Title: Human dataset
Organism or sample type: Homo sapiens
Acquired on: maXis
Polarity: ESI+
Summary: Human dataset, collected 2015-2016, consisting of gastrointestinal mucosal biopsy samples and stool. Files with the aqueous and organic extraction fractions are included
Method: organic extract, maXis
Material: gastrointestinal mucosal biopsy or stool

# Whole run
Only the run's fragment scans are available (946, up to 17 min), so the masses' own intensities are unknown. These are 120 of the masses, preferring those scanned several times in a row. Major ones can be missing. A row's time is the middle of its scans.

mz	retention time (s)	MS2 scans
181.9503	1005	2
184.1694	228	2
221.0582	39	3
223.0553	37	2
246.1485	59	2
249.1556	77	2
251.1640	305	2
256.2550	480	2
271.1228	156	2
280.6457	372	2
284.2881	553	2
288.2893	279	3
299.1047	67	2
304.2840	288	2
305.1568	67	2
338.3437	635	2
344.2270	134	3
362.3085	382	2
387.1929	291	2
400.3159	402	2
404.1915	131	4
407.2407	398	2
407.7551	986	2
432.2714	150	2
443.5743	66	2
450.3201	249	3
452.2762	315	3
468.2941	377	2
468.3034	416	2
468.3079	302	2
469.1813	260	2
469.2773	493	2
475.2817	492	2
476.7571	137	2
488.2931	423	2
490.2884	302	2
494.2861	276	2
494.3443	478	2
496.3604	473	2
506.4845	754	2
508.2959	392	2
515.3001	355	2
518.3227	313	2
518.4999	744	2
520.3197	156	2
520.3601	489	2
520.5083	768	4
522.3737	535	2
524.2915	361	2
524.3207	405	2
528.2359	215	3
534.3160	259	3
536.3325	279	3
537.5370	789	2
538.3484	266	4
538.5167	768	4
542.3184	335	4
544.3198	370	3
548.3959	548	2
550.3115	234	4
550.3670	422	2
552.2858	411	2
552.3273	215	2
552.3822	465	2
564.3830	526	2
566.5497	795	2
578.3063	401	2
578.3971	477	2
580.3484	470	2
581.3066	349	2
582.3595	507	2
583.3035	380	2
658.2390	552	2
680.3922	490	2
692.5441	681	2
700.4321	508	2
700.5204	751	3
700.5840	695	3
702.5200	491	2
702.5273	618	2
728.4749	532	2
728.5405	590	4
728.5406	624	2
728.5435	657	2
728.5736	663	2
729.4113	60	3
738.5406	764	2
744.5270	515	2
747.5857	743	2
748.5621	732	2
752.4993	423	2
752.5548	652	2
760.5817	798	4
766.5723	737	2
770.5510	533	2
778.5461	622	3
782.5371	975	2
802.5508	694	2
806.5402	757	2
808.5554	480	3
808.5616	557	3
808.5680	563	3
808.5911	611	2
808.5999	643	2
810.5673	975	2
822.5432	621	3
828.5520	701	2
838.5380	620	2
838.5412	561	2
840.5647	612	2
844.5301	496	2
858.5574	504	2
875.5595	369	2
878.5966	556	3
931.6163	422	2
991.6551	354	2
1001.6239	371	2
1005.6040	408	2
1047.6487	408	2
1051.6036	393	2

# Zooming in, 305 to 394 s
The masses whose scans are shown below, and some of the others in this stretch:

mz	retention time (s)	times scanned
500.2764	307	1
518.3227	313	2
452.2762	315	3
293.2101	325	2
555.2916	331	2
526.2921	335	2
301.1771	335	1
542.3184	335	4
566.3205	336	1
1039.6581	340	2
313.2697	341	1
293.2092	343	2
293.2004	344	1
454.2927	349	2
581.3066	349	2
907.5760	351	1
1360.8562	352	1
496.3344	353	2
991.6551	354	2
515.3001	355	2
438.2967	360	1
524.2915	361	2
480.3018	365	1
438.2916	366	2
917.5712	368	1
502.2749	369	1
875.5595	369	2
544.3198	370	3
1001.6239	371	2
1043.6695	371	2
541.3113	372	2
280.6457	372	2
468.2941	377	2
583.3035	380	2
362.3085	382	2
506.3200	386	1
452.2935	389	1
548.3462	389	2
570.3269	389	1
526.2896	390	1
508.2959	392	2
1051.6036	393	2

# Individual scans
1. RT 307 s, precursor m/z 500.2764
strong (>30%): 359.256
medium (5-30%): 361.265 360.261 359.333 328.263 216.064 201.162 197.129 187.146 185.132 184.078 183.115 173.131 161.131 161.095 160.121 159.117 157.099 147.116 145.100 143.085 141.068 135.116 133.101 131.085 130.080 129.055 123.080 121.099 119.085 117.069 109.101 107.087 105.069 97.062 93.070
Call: The ion is C25H43NO7P+. Estimated probability 0.99. Class: Glycerophospholipids.
Peak formulas, by exact mass:
359.256 C23H35O3+
328.263 C22H34NO+
216.064 C12H10NO3+
201.162 C15H21+
197.129 C8H22O3P+
185.132 C14H17+
183.115 C7H20O3P+
173.131 C13H17+
161.095 C11H13O+
159.117 C12H15+
147.116 C11H15+
145.100 C11H13+
143.085 C11H11+
135.116 C10H15+
133.101 C10H13+
131.085 C10H11+
129.055 C6H9O3+
123.080 C8H11O+
119.085 C9H11+
117.069 C9H9+
109.101 C8H13+
105.069 C8H9+
93.070 C7H9+

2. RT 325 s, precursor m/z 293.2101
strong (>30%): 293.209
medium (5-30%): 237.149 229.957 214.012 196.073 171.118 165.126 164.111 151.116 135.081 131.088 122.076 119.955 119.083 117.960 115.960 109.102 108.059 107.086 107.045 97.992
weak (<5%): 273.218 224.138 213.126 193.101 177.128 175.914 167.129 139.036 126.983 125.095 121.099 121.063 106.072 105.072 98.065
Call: Tentative composition C18H29O3+.

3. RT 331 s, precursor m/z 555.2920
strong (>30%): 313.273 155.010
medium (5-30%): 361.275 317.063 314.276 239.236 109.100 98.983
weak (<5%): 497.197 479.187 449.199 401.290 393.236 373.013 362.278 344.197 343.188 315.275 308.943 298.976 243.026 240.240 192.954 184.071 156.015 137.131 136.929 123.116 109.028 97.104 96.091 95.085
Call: Probably LPI 16:0, C25H49O12P, as [M+H-H2O]+. Estimated probability 0.71.
Peak formulas, by exact mass:
401.290 C22H41O6+
317.063 C9H18O10P+
313.273 C19H37O3+
243.026 C6H12O8P+
239.236 C16H31O+
155.010 C3H8O5P+
109.100 C8H13+

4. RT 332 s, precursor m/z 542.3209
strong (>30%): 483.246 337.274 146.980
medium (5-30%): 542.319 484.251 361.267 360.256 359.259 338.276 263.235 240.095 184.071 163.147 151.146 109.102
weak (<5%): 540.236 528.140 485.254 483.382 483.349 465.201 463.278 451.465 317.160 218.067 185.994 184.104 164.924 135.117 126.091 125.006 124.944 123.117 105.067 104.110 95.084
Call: C26H50NNaO7P+; most likely C26H50NO7P as [M+Na]+. No structure assigned. Estimated probability 0.95. Class: Glycerophospholipids.
Peak formulas, by exact mass:
542.319 C26H50NNaO7P+ (precursor)
483.246 C23H41NaO7P+
359.259 C23H35O3+
337.274 C21H37O3+
263.235 C18H31O+
163.147 C12H19+
146.980 C2H5NaO4P+
126.091 C7H12NO+
123.117 C9H15+
95.084 C7H11+

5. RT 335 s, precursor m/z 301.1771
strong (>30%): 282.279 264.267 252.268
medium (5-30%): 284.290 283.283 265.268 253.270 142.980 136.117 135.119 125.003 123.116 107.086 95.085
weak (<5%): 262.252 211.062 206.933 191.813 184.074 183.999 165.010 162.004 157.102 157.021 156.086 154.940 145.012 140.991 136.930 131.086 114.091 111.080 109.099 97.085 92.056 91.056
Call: Small ions: 123.116 C9H15+, 95.085 C7H11+. Formula: undetermined. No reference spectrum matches.

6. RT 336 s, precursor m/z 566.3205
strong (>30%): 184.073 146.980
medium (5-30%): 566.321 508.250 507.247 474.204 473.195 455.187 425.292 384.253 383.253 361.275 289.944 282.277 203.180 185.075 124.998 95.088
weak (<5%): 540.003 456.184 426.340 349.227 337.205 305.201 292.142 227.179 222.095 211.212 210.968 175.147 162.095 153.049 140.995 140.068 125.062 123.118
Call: The ion is C28H50NNaO7P+. Estimated probability 1.00.
Peak formulas, by exact mass:
566.321 C28H50NNaO7P+ (precursor)
507.247 C25H41NaO7P+
361.275 C26H35N+•
282.277 C18H36NO+
227.179 C17H23+
203.180 C15H23+
175.147 C13H19+
146.980 C2H5NaO4P+
140.068 C5H11NNaO2+

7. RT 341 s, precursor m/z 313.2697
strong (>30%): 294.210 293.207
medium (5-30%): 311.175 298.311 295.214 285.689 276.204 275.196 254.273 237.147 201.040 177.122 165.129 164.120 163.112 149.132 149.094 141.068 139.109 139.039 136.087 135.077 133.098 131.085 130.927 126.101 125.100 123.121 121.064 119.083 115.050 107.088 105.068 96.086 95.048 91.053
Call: Formula: undetermined. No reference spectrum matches.

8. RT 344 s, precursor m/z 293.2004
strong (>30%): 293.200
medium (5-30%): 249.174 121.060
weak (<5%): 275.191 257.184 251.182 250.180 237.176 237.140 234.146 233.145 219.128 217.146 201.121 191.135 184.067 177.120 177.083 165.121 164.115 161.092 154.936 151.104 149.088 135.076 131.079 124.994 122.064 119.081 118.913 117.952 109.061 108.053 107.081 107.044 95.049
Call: Small ions: 119.081 C4H11N2O2+, 107.081 C3H11N2O2+. Formula: undetermined. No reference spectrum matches.

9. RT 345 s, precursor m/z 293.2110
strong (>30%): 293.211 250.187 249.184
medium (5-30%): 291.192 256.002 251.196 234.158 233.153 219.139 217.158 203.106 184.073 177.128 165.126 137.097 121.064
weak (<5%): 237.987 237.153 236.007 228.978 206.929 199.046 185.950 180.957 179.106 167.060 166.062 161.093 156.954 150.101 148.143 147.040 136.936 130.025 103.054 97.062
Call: Tentative composition C18H29O3+. Estimated probability 0.65.
Peak formulas, by exact mass:
293.211 C18H29O3+ (precursor)
249.184 C16H25O2+
233.153 C15H21O2+
217.158 C15H21O+
179.106 C11H15O2+
121.064 C8H9O+

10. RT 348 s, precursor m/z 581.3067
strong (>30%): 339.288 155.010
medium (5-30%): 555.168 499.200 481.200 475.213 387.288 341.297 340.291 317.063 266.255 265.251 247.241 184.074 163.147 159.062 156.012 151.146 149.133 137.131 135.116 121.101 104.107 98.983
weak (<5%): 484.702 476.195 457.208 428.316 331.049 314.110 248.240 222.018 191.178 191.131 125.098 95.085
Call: Tentative composition C27H50O11P+. A better scan would help confirm this. Estimated probability 0.75.
Peak formulas, by exact mass:
387.288 C25H39O3+
339.288 C21H39O3+
265.251 C18H33O+
247.241 C18H31+
163.147 C12H19+
155.010 C3H8O5P+
149.133 C11H17+
137.131 C10H17+
135.116 C10H15+
121.101 C9H13+
98.983 H4O4P+
95.085 C7H11+

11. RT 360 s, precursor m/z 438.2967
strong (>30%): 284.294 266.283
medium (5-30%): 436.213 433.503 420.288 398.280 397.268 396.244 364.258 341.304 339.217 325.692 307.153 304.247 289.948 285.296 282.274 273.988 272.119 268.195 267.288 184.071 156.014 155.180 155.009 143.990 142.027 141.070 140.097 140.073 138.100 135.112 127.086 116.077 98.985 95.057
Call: Tentatively the lipid LPE O-16:1 (C21H44NO6P, [M+H]+). Estimated probability 0.58.
Peak formulas, by exact mass:
397.268 C19H42O6P+
341.304 C21H41O3+
284.294 C18H38NO+
266.283 C18H36N+
155.009 C3H8O5P+
142.027 C2H9NO4P+
141.070 C11H9+

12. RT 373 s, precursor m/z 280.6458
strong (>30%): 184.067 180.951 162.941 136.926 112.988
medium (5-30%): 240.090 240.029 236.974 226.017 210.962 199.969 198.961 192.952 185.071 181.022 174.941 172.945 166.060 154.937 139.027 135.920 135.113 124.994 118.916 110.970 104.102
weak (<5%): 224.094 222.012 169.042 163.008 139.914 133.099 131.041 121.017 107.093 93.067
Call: Likely inorganic or metal-containing ion. Estimated probability 0.80.

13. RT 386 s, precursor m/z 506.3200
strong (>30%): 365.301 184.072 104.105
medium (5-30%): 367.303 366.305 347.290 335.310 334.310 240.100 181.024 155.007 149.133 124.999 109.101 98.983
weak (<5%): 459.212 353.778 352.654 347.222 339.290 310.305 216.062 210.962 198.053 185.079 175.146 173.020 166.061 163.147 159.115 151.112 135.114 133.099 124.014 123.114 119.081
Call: The ion is C25H49NO7P+.

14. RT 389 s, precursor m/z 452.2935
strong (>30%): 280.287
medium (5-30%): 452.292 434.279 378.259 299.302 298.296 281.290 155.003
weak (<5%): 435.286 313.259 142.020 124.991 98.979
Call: Ranked ion formulas (unconfirmed): C24H42N3O3S+, score 0.14. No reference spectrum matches.

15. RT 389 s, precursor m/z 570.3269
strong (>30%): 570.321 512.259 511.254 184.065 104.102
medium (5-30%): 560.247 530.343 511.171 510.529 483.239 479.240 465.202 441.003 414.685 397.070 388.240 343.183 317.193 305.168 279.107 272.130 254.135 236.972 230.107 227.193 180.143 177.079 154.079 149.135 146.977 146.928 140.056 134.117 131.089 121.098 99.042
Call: Mass differences fit C3H9N to 511.254. Small ions: 134.117 C6H16NO2+. Formula: undetermined. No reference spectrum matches.

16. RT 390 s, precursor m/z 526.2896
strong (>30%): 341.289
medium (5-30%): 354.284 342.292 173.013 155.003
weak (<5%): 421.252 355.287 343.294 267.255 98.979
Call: Tentatively the lipid LPE 22:6 (C27H44NO7P, [M+H]+). A better scan would help confirm this. Estimated probability 0.51.

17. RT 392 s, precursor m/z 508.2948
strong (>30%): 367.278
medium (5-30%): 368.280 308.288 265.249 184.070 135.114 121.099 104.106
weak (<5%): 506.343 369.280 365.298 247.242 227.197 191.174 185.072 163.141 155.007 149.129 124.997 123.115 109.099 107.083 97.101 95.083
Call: Mass differences fit C2H8NO4P to 367.278. Small ions: 104.106 C5H14NO+. Formula: undetermined. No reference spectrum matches.

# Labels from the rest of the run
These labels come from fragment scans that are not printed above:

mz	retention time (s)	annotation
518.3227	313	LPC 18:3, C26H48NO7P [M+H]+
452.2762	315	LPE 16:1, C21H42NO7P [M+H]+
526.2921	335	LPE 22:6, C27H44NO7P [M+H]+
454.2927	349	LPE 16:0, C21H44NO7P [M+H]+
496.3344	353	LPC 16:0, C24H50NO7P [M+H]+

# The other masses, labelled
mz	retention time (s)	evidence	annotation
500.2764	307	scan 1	C25H43NO7P+
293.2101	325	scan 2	tentatively C18H29O3+
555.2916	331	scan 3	likely LPI 16:0, C25H49O12P [M+H-H2O]+
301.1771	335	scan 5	unassigned
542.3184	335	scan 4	probably C26H50NO7P [M+Na]+
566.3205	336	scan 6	C28H50NNaO7P+
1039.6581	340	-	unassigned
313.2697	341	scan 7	unassigned
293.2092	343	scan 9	tentatively C18H29O3+
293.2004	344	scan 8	unassigned
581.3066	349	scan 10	tentatively C27H50O11P+
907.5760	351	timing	probably [2M+H]+ of the molecule that gives 454.2927 (LPE 16:0)
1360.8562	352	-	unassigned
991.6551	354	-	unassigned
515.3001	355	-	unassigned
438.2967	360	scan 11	tentatively LPE O-16:1, C21H44NO6P [M+H]+
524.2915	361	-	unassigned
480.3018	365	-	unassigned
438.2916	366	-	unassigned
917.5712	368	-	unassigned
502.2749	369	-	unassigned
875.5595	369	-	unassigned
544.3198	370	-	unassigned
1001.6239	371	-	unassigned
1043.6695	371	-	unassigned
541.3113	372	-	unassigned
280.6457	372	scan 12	probably an inorganic or metal-containing ion
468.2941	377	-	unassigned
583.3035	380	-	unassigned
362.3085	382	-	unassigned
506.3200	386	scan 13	probably C25H49NO7P+
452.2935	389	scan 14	unassigned
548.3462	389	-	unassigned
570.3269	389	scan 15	unassigned
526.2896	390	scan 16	tentatively LPE 22:6, C27H44NO7P [M+H]+
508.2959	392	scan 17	unassigned
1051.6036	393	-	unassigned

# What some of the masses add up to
- At 349 s, 2 masses probably come from one molecule, LPE 16:0 (C21H44NO7P): 454.2927 [M+H]+ and 907.5760 [2M+H]+.